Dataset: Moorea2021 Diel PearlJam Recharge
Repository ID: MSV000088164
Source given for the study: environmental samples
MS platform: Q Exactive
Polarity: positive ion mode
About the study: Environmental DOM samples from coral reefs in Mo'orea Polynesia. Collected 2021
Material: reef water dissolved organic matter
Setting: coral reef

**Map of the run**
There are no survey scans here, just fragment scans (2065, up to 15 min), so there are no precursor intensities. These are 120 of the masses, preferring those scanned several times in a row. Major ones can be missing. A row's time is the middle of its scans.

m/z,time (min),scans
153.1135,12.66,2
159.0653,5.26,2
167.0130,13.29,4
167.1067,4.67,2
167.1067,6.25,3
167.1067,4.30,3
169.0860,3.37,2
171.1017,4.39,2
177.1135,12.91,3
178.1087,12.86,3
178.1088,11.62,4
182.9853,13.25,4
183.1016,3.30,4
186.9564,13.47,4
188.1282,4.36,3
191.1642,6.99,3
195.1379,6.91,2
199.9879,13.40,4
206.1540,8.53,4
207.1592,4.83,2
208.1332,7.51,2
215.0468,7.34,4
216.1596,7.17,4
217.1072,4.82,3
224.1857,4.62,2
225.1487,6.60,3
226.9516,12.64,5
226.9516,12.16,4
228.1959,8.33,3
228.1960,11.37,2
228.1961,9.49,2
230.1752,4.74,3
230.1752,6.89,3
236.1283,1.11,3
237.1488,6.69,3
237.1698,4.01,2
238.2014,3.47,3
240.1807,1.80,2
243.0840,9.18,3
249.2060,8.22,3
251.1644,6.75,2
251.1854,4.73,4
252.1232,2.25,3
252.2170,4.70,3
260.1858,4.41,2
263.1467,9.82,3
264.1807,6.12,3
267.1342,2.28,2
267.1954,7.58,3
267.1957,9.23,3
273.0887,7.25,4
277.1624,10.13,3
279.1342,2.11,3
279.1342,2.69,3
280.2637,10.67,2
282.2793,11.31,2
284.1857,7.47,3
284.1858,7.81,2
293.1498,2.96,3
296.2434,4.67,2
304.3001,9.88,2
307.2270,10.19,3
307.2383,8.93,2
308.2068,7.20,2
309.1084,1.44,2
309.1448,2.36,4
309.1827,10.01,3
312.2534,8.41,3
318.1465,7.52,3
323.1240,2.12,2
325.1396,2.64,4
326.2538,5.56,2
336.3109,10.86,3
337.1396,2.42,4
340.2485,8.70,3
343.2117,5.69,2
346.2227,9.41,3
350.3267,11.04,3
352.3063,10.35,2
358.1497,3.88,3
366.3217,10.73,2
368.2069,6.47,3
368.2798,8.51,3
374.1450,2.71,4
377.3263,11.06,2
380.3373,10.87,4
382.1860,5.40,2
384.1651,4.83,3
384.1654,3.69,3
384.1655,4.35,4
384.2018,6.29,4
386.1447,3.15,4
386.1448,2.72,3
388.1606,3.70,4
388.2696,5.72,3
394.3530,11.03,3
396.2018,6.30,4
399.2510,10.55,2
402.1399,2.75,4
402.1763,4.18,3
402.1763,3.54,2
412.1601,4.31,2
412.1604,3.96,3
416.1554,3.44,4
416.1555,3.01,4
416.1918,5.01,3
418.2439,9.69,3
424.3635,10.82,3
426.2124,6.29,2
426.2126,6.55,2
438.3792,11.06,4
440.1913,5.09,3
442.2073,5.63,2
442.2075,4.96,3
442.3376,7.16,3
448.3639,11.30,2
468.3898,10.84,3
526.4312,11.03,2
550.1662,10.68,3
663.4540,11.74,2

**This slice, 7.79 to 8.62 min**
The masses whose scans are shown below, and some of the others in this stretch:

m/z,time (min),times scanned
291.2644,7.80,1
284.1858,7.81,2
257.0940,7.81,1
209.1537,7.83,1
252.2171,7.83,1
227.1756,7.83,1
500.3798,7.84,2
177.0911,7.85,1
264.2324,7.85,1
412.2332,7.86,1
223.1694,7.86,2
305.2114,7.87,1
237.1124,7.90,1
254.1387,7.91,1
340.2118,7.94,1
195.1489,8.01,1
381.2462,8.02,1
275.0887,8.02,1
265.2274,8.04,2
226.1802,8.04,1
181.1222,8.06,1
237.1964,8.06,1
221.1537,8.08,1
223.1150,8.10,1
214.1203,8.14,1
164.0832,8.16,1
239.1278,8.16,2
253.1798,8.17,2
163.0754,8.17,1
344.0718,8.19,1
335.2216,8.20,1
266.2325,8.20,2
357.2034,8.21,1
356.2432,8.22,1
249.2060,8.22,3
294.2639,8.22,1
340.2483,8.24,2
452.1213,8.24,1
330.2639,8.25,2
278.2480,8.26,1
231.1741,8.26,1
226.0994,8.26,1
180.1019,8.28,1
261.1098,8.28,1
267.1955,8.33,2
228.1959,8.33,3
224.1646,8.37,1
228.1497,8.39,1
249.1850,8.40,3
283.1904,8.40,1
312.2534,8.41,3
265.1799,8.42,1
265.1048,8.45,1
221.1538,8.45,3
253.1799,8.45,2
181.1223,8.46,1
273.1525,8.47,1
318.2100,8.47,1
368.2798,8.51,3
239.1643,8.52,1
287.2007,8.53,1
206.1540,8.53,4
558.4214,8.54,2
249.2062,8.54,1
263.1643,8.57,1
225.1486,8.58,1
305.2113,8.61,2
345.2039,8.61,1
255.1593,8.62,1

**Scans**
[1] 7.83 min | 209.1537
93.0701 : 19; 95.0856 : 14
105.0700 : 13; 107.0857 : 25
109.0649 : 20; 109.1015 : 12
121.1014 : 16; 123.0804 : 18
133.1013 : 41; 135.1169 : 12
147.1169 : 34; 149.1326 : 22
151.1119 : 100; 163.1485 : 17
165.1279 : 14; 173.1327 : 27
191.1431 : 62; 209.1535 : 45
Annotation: The ion is C13H21O2+.
Annotated peaks: 93.0701 = C7H9+; 95.0856 = C7H11+; 105.0700 = C8H9+; 107.0857 = C8H11+; 109.0649 = C7H9O+; 109.1015 = C8H13+; 121.1014 = C9H13+; 123.0804 = C8H11O+; 133.1013 = C10H13+; 135.1169 = C10H15+; 147.1169 = C11H15+; 149.1326 = C11H17+; 151.1119 = C10H15O+; 163.1485 = C12H19+; 165.1279 = C11H17O+; 173.1327 = C13H17+; 191.1431 = C13H19O+; 209.1535 = C13H21O2+ (precursor)

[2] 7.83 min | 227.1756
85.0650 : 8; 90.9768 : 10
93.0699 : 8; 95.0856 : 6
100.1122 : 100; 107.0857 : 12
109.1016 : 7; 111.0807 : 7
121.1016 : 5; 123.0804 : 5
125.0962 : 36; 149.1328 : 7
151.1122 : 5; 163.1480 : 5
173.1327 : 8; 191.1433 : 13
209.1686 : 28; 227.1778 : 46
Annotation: The ion is C12H23N2O2+.
Annotated peaks: 85.0650 = C5H9O+; 93.0699 = C7H9+; 95.0856 = C7H11+; 100.1122 = C6H14N+; 107.0857 = C8H11+; 109.1016 = C8H13+; 111.0807 = C7H11O+; 121.1016 = C9H13+; 123.0804 = C8H11O+; 125.0962 = C8H13O+; 149.1328 = C11H17+; 151.1122 = C10H15O+; 227.1778 = C12H23N2O2+ (precursor)

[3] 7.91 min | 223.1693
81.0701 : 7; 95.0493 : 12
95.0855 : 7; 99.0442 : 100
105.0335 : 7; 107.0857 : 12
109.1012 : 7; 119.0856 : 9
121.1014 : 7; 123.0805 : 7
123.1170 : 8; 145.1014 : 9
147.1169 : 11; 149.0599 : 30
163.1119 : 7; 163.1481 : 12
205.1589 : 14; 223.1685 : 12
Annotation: The ion is C14H23O2+.
Annotated peaks: 81.0701 = C6H9+; 95.0493 = C6H7O+; 95.0855 = C7H11+; 99.0442 = C5H7O2+; 105.0335 = C7H5O+; 107.0857 = C8H11+; 109.1012 = C8H13+; 119.0856 = C9H11+; 121.1014 = C9H13+; 123.0805 = C8H11O+; 123.1170 = C9H15+; 145.1014 = C11H13+; 147.1169 = C11H15+; 163.1119 = C11H15O+; 163.1481 = C12H19+; 205.1589 = C14H21O+; 223.1685 = C14H23O2+ (precursor)

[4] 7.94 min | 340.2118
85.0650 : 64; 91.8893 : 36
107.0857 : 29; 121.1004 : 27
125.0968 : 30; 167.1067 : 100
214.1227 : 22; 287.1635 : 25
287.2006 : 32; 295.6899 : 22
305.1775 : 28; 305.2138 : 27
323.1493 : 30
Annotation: Best ion formula, uncertain: C18H30NO5+.
Annotated peaks: 85.0650 = C5H9O+; 107.0857 = C8H11+; 121.1004 = C9H13+; 125.0968 = C8H13O+; 167.1067 = C10H15O2+

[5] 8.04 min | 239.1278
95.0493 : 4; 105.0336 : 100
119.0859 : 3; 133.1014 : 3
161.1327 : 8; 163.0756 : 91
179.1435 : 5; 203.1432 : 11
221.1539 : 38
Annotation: Ion C13H19O4+, likely [M+H]+ of C13H18O4; structure open. Class: Benzene and substituted derivatives.
Annotated peaks: 95.0493 = C6H7O+; 105.0336 = C7H5O+; 161.1327 = C12H17+; 163.0756 = C10H11O2+

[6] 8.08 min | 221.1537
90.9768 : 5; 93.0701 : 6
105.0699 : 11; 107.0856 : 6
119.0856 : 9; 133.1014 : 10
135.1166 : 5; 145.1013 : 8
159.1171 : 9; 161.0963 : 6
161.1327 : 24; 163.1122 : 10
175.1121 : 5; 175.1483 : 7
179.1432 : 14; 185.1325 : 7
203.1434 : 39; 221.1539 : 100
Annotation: The ion is C14H21O2+.
Annotated peaks: 93.0701 = C7H9+; 105.0699 = C8H9+; 107.0856 = C8H11+; 119.0856 = C9H11+; 133.1014 = C10H13+; 135.1166 = C10H15+; 145.1013 = C11H13+; 159.1171 = C12H15+; 161.0963 = C11H13O+; 161.1327 = C12H17+; 163.1122 = C11H15O+; 175.1121 = C12H15O+; 175.1483 = C13H19+; 179.1432 = C12H19O+; 185.1325 = C14H17+; 203.1434 = C14H19O+; 221.1539 = C14H21O2+ (precursor)

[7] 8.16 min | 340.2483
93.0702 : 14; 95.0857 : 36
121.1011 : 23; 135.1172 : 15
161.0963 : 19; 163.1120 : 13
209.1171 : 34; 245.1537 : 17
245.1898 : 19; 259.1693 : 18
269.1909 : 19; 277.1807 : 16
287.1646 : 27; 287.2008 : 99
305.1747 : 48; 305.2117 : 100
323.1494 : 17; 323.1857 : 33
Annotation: Ion C19H34NO4+, likely [M+NH4]+ of C19H30O4; structure open.
Annotated peaks: 93.0702 = C7H9+; 95.0857 = C7H11+; 121.1011 = C9H13+; 135.1172 = C10H15+; 161.0963 = C11H13O+; 163.1120 = C11H15O+; 209.1171 = C12H17O3+; 245.1537 = C16H21O2+; 245.1898 = C17H25O+; 259.1693 = C17H23O2+; 269.1909 = C19H25O+; 277.1807 = C17H25O3+; 287.2008 = C19H27O2+; 305.2117 = C19H29O3+

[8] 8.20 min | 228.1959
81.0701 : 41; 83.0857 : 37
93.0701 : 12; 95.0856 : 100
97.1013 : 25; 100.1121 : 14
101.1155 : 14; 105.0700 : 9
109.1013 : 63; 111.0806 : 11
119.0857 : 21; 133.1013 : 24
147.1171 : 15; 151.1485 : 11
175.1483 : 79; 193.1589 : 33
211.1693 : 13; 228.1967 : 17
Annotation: The ion is C13H26NO2+. Class: Fatty Acyls.
Annotated peaks: 81.0701 = C6H9+; 83.0857 = C6H11+; 93.0701 = C7H9+; 95.0856 = C7H11+; 97.1013 = C7H13+; 100.1121 = C6H14N+; 105.0700 = C8H9+; 109.1013 = C8H13+; 111.0806 = C7H11O+; 119.0857 = C9H11+; 133.1013 = C10H13+; 147.1171 = C11H15+; 151.1485 = C11H19+; 175.1483 = C13H19+; 193.1589 = C13H21O+; 211.1693 = C13H23O2+; 228.1967 = C13H26NO2+ (precursor)

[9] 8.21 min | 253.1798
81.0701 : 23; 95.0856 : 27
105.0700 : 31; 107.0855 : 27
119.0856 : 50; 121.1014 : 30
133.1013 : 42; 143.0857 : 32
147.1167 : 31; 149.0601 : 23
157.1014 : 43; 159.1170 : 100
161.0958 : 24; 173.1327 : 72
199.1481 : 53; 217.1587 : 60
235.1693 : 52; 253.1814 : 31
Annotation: Ion C15H25O3+, likely [M+H]+ of C15H24O3; structure open.
Annotated peaks: 81.0701 = C6H9+; 95.0856 = C7H11+; 105.0700 = C8H9+; 107.0855 = C8H11+; 119.0856 = C9H11+; 121.1014 = C9H13+; 133.1013 = C10H13+; 147.1167 = C11H15+; 157.1014 = C12H13+; 159.1170 = C12H15+; 173.1327 = C13H17+; 199.1481 = C15H19+; 217.1587 = C15H21O+; 235.1693 = C15H23O2+; 253.1814 = C15H25O3+ (precursor)

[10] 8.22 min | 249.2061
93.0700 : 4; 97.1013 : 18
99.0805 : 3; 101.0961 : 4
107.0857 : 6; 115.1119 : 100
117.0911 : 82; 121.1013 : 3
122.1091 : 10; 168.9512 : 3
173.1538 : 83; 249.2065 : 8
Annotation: Ion C13H29O4+, likely [M+H]+ of C13H28O4; structure open. Class: Organooxygen compounds.
Annotated peaks: 93.0700 = C7H9+; 97.1013 = C7H13+; 101.0961 = C6H13O+; 107.0857 = C8H11+; 115.1119 = C7H15O+; 117.0911 = C6H13O2+; 173.1538 = C10H21O2+; 249.2065 = C13H29O4+ (precursor)

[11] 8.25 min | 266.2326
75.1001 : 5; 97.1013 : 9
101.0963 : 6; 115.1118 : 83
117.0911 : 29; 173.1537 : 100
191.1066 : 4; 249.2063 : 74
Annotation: Appears at about the same time as scan 10, and together they fit one molecule, C13H28O4, as [M+H]+ there and [M+NH4]+ here. [M+NH4]+ of C13H28O4, probably Tri(propylene glycol) butyl ether, CCCCOCC(C)OCC(C)OCC(C)O. Class: Organooxygen compounds.
Annotated peaks: 97.1013 = C7H13+; 101.0963 = C6H13O+; 115.1118 = C7H15O+; 117.0911 = C6H13O2+; 173.1537 = C10H21O2+; 249.2063 = C13H29O4+
Ranked candidates for C13H28O4 [M+NH4]+: Tri(propylene glycol) butyl ether, CCCCOCC(C)OCC(C)OCC(C)O, p=0.71; 3-[3-(3-butoxypropoxy)propoxy]propan-1-ol, CCCCOCCCOCCCOCCCO, p=0.08; other, p=0.21

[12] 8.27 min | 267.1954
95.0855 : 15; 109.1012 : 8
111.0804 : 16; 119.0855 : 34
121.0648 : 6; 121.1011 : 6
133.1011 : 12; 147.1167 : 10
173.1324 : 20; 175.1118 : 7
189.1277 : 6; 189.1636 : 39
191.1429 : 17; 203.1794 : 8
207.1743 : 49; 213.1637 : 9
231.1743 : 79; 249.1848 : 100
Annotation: The ion is C16H27O3+.
Annotated peaks: 95.0855 = C7H11+; 109.1012 = C8H13+; 111.0804 = C7H11O+; 119.0855 = C9H11+; 121.0648 = C8H9O+; 121.1011 = C9H13+; 133.1011 = C10H13+; 147.1167 = C11H15+; 173.1324 = C13H17+; 189.1277 = C13H17O+; 189.1636 = C14H21+; 191.1429 = C13H19O+; 203.1794 = C15H23+; 207.1743 = C14H23O+; 213.1637 = C16H21+; 231.1743 = C16H23O+; 249.1848 = C16H25O2+

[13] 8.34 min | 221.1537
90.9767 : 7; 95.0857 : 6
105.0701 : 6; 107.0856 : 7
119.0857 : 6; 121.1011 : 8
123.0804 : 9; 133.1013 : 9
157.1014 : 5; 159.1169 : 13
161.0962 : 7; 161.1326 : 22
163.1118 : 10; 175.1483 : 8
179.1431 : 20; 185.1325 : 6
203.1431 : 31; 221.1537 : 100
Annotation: The ion is C14H21O2+.
Annotated peaks: 95.0857 = C7H11+; 105.0701 = C8H9+; 107.0856 = C8H11+; 119.0857 = C9H11+; 121.1011 = C9H13+; 123.0804 = C8H11O+; 133.1013 = C10H13+; 157.1014 = C12H13+; 159.1169 = C12H15+; 161.0962 = C11H13O+; 161.1326 = C12H17+; 163.1118 = C11H15O+; 175.1483 = C13H19+; 179.1431 = C12H19O+; 185.1325 = C14H17+; 203.1431 = C14H19O+; 221.1537 = C14H21O2+ (precursor)

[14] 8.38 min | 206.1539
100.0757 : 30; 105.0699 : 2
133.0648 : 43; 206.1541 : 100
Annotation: Ion C13H20NO+, likely [M+H]+ of C13H19NO; structure open. Class: Benzene and substituted derivatives.
Annotated peaks: 100.0757 = C5H10NO+; 105.0699 = C8H9+; 133.0648 = C9H9O+; 206.1541 = C13H20NO+ (precursor)

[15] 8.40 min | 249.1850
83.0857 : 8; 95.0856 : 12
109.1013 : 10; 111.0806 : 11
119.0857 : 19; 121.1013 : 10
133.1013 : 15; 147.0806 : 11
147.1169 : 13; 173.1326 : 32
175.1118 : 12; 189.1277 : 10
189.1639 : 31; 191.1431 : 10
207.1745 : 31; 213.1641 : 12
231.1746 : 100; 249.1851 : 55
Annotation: The ion is C16H25O2+. Class: Prenol lipids.
Annotated peaks: 83.0857 = C6H11+; 95.0856 = C7H11+; 109.1013 = C8H13+; 111.0806 = C7H11O+; 119.0857 = C9H11+; 121.1013 = C9H13+; 133.1013 = C10H13+; 147.0806 = C10H11O+; 147.1169 = C11H15+; 173.1326 = C13H17+; 175.1118 = C12H15O+; 189.1277 = C13H17O+; 189.1639 = C14H21+; 191.1431 = C13H19O+; 207.1745 = C14H23O+; 213.1641 = C16H21+; 231.1746 = C16H23O+; 249.1851 = C16H25O2+ (precursor)

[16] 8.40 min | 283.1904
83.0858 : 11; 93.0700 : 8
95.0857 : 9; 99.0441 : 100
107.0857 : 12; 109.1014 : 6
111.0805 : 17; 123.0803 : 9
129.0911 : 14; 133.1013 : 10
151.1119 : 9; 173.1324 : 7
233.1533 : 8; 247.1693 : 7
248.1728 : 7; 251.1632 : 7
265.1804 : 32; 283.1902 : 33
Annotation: Ion C16H27O4+, likely [M+H]+ of C16H26O4; structure open.
Annotated peaks: 83.0858 = C6H11+; 93.0700 = C7H9+; 95.0857 = C7H11+; 99.0441 = C5H7O2+; 107.0857 = C8H11+; 109.1014 = C8H13+; 111.0805 = C7H11O+; 123.0803 = C8H11O+; 129.0911 = C7H13O2+; 133.1013 = C10H13+; 151.1119 = C10H15O+; 173.1324 = C13H17+; 233.1533 = C15H21O2+; 247.1693 = C16H23O2+; 265.1804 = C16H25O3+; 283.1902 = C16H27O4+ (precursor)

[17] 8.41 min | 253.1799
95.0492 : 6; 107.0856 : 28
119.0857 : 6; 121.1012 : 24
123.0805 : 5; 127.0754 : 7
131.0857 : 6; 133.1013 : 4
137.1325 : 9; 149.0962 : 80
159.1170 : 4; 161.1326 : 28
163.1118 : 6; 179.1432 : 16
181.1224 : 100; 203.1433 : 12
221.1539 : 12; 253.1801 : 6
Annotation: The ion is C15H25O3+.
Annotated peaks: 95.0492 = C6H7O+; 107.0856 = C8H11+; 119.0857 = C9H11+; 121.1012 = C9H13+; 123.0805 = C8H11O+; 127.0754 = C7H11O2+; 131.0857 = C10H11+; 133.1013 = C10H13+; 137.1325 = C10H17+; 149.0962 = C10H13O+; 159.1170 = C12H15+; 161.1326 = C12H17+; 163.1118 = C11H15O+; 179.1432 = C12H19O+; 181.1224 = C11H17O2+; 203.1433 = C14H19O+; 221.1539 = C14H21O2+; 253.1801 = C15H25O3+ (precursor)

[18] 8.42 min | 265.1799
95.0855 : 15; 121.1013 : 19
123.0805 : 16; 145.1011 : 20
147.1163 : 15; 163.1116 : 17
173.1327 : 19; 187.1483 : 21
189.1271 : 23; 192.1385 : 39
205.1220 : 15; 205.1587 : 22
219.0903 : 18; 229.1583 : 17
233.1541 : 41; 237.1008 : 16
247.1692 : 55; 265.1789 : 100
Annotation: The ion is C16H25O3+.
Annotated peaks: 95.0855 = C7H11+; 121.1013 = C9H13+; 123.0805 = C8H11O+; 145.1011 = C11H13+; 147.1163 = C11H15+; 163.1116 = C11H15O+; 173.1327 = C13H17+; 187.1483 = C14H19+; 189.1271 = C13H17O+; 205.1220 = C13H17O2+; 205.1587 = C14H21O+; 229.1583 = C16H21O+; 233.1541 = C15H21O2+; 247.1692 = C16H23O2+; 265.1789 = C16H25O3+ (precursor)

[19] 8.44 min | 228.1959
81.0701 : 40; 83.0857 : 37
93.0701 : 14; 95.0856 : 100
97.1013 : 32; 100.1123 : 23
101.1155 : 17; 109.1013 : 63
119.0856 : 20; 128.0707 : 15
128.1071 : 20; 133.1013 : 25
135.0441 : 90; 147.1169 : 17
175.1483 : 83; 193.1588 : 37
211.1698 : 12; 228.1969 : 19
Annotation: Ion C13H26NO2+, likely [M+H]+ of C13H25NO2; structure open. Class: Fatty Acyls.
Annotated peaks: 81.0701 = C6H9+; 83.0857 = C6H11+; 93.0701 = C7H9+; 95.0856 = C7H11+; 97.1013 = C7H13+; 100.1123 = C6H14N+; 109.1013 = C8H13+; 119.0856 = C9H11+; 128.0707 = C6H10NO2+; 128.1071 = C7H14NO+; 133.1013 = C10H13+; 147.1169 = C11H15+; 175.1483 = C13H19+; 193.1588 = C13H21O+; 211.1698 = C13H23O2+; 228.1969 = C13H26NO2+ (precursor)
Ranked candidates for C13H25NO2 [M+H]+: 13-aminotridec-8-enoic acid, NCCCCC=CCCCCCCC(=O)O, p=0.38; other, p=0.62

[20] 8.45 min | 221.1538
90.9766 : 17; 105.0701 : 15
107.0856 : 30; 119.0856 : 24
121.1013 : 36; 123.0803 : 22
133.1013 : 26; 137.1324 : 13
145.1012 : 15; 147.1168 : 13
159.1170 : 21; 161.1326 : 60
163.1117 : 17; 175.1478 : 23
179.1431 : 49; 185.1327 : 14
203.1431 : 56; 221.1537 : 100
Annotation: The ion is C14H21O2+.
Annotated peaks: 105.0701 = C8H9+; 107.0856 = C8H11+; 119.0856 = C9H11+; 121.1013 = C9H13+; 123.0803 = C8H11O+; 133.1013 = C10H13+; 137.1324 = C10H17+; 145.1012 = C11H13+; 147.1168 = C11H15+; 159.1170 = C12H15+; 161.1326 = C12H17+; 163.1117 = C11H15O+; 175.1478 = C13H19+; 179.1431 = C12H19O+; 185.1327 = C14H17+; 203.1431 = C14H19O+; 221.1537 = C14H21O2+ (precursor)

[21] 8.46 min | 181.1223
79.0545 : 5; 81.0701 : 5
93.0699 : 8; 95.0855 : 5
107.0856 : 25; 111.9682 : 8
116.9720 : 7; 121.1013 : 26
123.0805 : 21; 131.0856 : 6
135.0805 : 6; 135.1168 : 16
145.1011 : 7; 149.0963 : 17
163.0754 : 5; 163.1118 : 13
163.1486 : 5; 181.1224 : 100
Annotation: The ion is C11H17O2+.
Annotated peaks: 79.0545 = C6H7+; 81.0701 = C6H9+; 93.0699 = C7H9+; 95.0855 = C7H11+; 107.0856 = C8H11+; 121.1013 = C9H13+; 123.0805 = C8H11O+; 131.0856 = C10H11+; 135.0805 = C9H11O+; 135.1168 = C10H15+; 145.1011 = C11H13+; 149.0963 = C10H13O+; 163.1118 = C11H15O+; 181.1224 = C11H17O2+ (precursor)

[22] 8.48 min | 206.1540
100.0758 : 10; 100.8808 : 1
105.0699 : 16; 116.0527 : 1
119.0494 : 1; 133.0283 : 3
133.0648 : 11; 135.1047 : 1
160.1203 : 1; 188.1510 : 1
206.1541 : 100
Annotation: Ion C13H20NO+, likely [M+H]+ of C13H19NO; structure open.
Annotated peaks: 100.0758 = C5H10NO+; 105.0699 = C8H9+; 119.0494 = C8H7O+; 133.0648 = C9H9O+; 206.1541 = C13H20NO+ (precursor)

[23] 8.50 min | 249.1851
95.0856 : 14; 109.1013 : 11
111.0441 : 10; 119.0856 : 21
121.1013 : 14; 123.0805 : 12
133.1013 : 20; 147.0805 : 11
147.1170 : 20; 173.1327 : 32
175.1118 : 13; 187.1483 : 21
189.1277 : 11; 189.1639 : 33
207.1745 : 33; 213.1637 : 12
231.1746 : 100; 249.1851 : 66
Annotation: The ion is C16H25O2+. Class: Prenol lipids.
Annotated peaks: 95.0856 = C7H11+; 109.1013 = C8H13+; 111.0441 = C6H7O2+; 119.0856 = C9H11+; 121.1013 = C9H13+; 123.0805 = C8H11O+; 133.1013 = C10H13+; 147.0805 = C10H11O+; 147.1170 = C11H15+; 173.1327 = C13H17+; 175.1118 = C12H15O+; 187.1483 = C14H19+; 189.1277 = C13H17O+; 189.1639 = C14H21+; 207.1745 = C14H23O+; 213.1637 = C16H21+; 231.1746 = C16H23O+; 249.1851 = C16H25O2+ (precursor)

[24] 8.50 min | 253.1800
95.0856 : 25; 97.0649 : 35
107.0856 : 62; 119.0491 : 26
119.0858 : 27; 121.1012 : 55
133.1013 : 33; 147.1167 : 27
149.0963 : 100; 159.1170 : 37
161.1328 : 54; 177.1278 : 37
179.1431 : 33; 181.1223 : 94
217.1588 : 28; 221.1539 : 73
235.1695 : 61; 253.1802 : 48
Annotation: The ion is C15H25O3+.
Annotated peaks: 95.0856 = C7H11+; 97.0649 = C6H9O+; 107.0856 = C8H11+; 119.0491 = C8H7O+; 119.0858 = C9H11+; 121.1012 = C9H13+; 133.1013 = C10H13+; 147.1167 = C11H15+; 149.0963 = C10H13O+; 159.1170 = C12H15+; 161.1328 = C12H17+; 177.1278 = C12H17O+; 179.1431 = C12H19O+; 181.1223 = C11H17O2+; 217.1588 = C15H21O+; 221.1539 = C14H21O2+; 235.1695 = C15H23O2+; 253.1802 = C15H25O3+ (precursor)

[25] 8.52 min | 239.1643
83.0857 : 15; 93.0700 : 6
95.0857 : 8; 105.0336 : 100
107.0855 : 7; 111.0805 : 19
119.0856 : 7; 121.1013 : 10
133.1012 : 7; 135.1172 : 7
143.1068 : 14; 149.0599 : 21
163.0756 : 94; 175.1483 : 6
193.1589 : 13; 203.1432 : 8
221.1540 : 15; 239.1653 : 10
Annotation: The ion is C14H23O3+.
Annotated peaks: 83.0857 = C6H11+; 93.0700 = C7H9+; 95.0857 = C7H11+; 105.0336 = C7H5O+; 107.0855 = C8H11+; 111.0805 = C7H11O+; 119.0856 = C9H11+; 121.1013 = C9H13+; 133.1012 = C10H13+; 135.1172 = C10H15+; 143.1068 = C8H15O2+; 175.1483 = C13H19+; 193.1589 = C13H21O+; 203.1432 = C14H19O+; 221.1540 = C14H21O2+; 239.1653 = C14H23O3+ (precursor)

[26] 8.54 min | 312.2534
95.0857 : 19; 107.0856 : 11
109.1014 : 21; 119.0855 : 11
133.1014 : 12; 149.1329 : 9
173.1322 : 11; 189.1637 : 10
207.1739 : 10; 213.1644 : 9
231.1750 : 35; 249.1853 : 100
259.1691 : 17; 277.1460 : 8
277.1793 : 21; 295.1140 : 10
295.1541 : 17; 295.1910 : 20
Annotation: The ion is C18H34NO3+.
Annotated peaks: 95.0857 = C7H11+; 107.0856 = C8H11+; 109.1014 = C8H13+; 119.0855 = C9H11+; 133.1014 = C10H13+; 149.1329 = C11H17+; 207.1739 = C14H23O+; 213.1644 = C16H21+; 231.1750 = C16H23O+; 249.1853 = C16H25O2+

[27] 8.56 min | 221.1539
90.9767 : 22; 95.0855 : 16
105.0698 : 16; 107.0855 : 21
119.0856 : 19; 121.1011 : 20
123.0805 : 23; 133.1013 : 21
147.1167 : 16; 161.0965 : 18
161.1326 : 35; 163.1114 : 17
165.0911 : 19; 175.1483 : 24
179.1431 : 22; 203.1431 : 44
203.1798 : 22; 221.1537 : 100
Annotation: The ion is C14H21O2+.
Annotated peaks: 95.0855 = C7H11+; 105.0698 = C8H9+; 107.0855 = C8H11+; 119.0856 = C9H11+; 121.1011 = C9H13+; 123.0805 = C8H11O+; 133.1013 = C10H13+; 147.1167 = C11H15+; 161.0965 = C11H13O+; 161.1326 = C12H17+; 163.1114 = C11H15O+; 165.0911 = C10H13O2+; 175.1483 = C13H19+; 179.1431 = C12H19O+; 203.1431 = C14H19O+; 221.1537 = C14H21O2+ (precursor)

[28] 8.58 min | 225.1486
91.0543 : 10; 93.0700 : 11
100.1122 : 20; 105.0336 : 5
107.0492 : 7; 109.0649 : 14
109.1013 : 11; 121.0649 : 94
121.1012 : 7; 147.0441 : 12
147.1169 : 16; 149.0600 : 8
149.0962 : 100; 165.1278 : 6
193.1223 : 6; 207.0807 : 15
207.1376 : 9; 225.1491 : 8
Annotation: The ion is C13H21O3+.
Annotated peaks: 91.0543 = C7H7+; 93.0700 = C7H9+; 105.0336 = C7H5O+; 107.0492 = C7H7O+; 109.0649 = C7H9O+; 109.1013 = C8H13+; 121.0649 = C8H9O+; 121.1012 = C9H13+; 147.1169 = C11H15+; 149.0962 = C10H13O+; 165.1278 = C11H17O+; 193.1223 = C12H17O2+; 207.1376 = C13H19O2+; 225.1491 = C13H21O3+ (precursor)

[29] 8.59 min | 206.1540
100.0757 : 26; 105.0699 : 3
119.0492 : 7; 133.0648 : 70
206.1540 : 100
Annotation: Ion C13H20NO+, likely [M+H]+ of C13H19NO; structure open. Class: Benzene and substituted derivatives.
Annotated peaks: 100.0757 = C5H10NO+; 119.0492 = C8H7O+; 133.0648 = C9H9O+; 206.1540 = C13H20NO+ (precursor)

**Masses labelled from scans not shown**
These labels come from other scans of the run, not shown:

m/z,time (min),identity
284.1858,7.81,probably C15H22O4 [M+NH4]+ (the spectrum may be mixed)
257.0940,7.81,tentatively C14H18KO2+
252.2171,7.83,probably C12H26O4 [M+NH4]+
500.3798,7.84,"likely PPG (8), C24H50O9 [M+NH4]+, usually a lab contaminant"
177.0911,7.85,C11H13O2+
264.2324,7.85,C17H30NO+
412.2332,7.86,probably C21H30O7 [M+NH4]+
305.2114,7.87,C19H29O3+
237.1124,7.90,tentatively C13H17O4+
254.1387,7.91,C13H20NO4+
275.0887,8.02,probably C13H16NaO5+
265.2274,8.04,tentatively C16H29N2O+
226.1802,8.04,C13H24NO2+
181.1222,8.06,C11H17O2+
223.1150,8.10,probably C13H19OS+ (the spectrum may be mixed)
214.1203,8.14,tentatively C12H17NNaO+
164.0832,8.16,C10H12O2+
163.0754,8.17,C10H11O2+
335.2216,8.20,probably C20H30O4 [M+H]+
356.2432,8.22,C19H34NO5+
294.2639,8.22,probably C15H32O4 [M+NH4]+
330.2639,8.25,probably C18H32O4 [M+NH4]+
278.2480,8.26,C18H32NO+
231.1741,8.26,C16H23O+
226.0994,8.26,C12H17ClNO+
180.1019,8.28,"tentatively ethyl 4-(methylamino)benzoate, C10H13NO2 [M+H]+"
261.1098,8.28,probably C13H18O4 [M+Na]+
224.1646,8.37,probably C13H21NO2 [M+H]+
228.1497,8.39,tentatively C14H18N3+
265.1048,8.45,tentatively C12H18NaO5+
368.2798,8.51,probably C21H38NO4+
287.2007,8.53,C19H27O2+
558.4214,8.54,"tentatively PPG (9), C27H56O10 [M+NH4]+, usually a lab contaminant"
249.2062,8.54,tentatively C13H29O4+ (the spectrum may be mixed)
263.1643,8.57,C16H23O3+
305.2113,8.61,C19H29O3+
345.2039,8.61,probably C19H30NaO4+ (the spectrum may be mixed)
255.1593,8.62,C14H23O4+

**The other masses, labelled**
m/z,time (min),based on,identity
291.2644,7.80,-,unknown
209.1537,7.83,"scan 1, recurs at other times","C13H21O2+ (perhaps background, or a peak's tail)"
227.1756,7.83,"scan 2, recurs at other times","C12H23N2O2+ (perhaps background, or a peak's tail)"
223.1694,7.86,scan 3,C14H23O2+
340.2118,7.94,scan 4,tentatively C18H30NO5+
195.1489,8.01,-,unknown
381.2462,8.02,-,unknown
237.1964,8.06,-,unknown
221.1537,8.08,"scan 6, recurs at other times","C14H21O2+ (perhaps background, or a peak's tail)"
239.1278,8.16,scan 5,probably C13H18O4 [M+H]+
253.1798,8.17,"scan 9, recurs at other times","probably C15H24O3 [M+H]+ (perhaps background, or a peak's tail)"
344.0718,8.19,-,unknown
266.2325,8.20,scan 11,"likely Tri(propylene glycol) butyl ether, C13H28O4 [M+NH4]+, usually a lab contaminant"
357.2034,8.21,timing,probably [M+Na]+ of the molecule that gives 335.2216 (C20H30O4)
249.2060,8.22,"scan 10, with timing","probably [M+H]+ of the molecule that gives 266.2325 (likely Tri(propylene glycol) butyl ether), usually a lab contaminant"
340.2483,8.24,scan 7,probably C19H30O4 [M+NH4]+
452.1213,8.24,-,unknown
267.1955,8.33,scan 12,C16H27O3+
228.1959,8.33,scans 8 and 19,probably C13H25NO2 [M+H]+
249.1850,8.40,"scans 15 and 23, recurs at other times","C16H25O2+ (perhaps background, or a peak's tail)"
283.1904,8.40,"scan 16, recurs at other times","probably C16H26O4 [M+H]+ (perhaps background, or a peak's tail)"
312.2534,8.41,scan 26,C18H34NO3+
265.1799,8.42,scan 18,C16H25O3+
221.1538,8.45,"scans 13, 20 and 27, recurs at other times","C14H21O2+ (perhaps background, or a peak's tail)"
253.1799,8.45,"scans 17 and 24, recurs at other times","C15H25O3+ (perhaps background, or a peak's tail)"
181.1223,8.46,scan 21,C11H17O2+
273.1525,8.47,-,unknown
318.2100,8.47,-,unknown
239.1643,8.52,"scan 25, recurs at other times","C14H23O3+ (perhaps background, or a peak's tail)"
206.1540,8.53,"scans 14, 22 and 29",probably C13H19NO [M+H]+
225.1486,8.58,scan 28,C13H21O3+

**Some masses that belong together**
- At 8.20 min, 2 masses probably come from one molecule, C20H30O4: 335.2216 [M+H]+ and 357.2034 [M+Na]+.
- At 8.20 min, 2 masses probably come from one molecule, likely Tri(propylene glycol) butyl ether (C13H28O4), usually a lab contaminant: 266.2325 [M+NH4]+ and 249.2060 [M+H]+.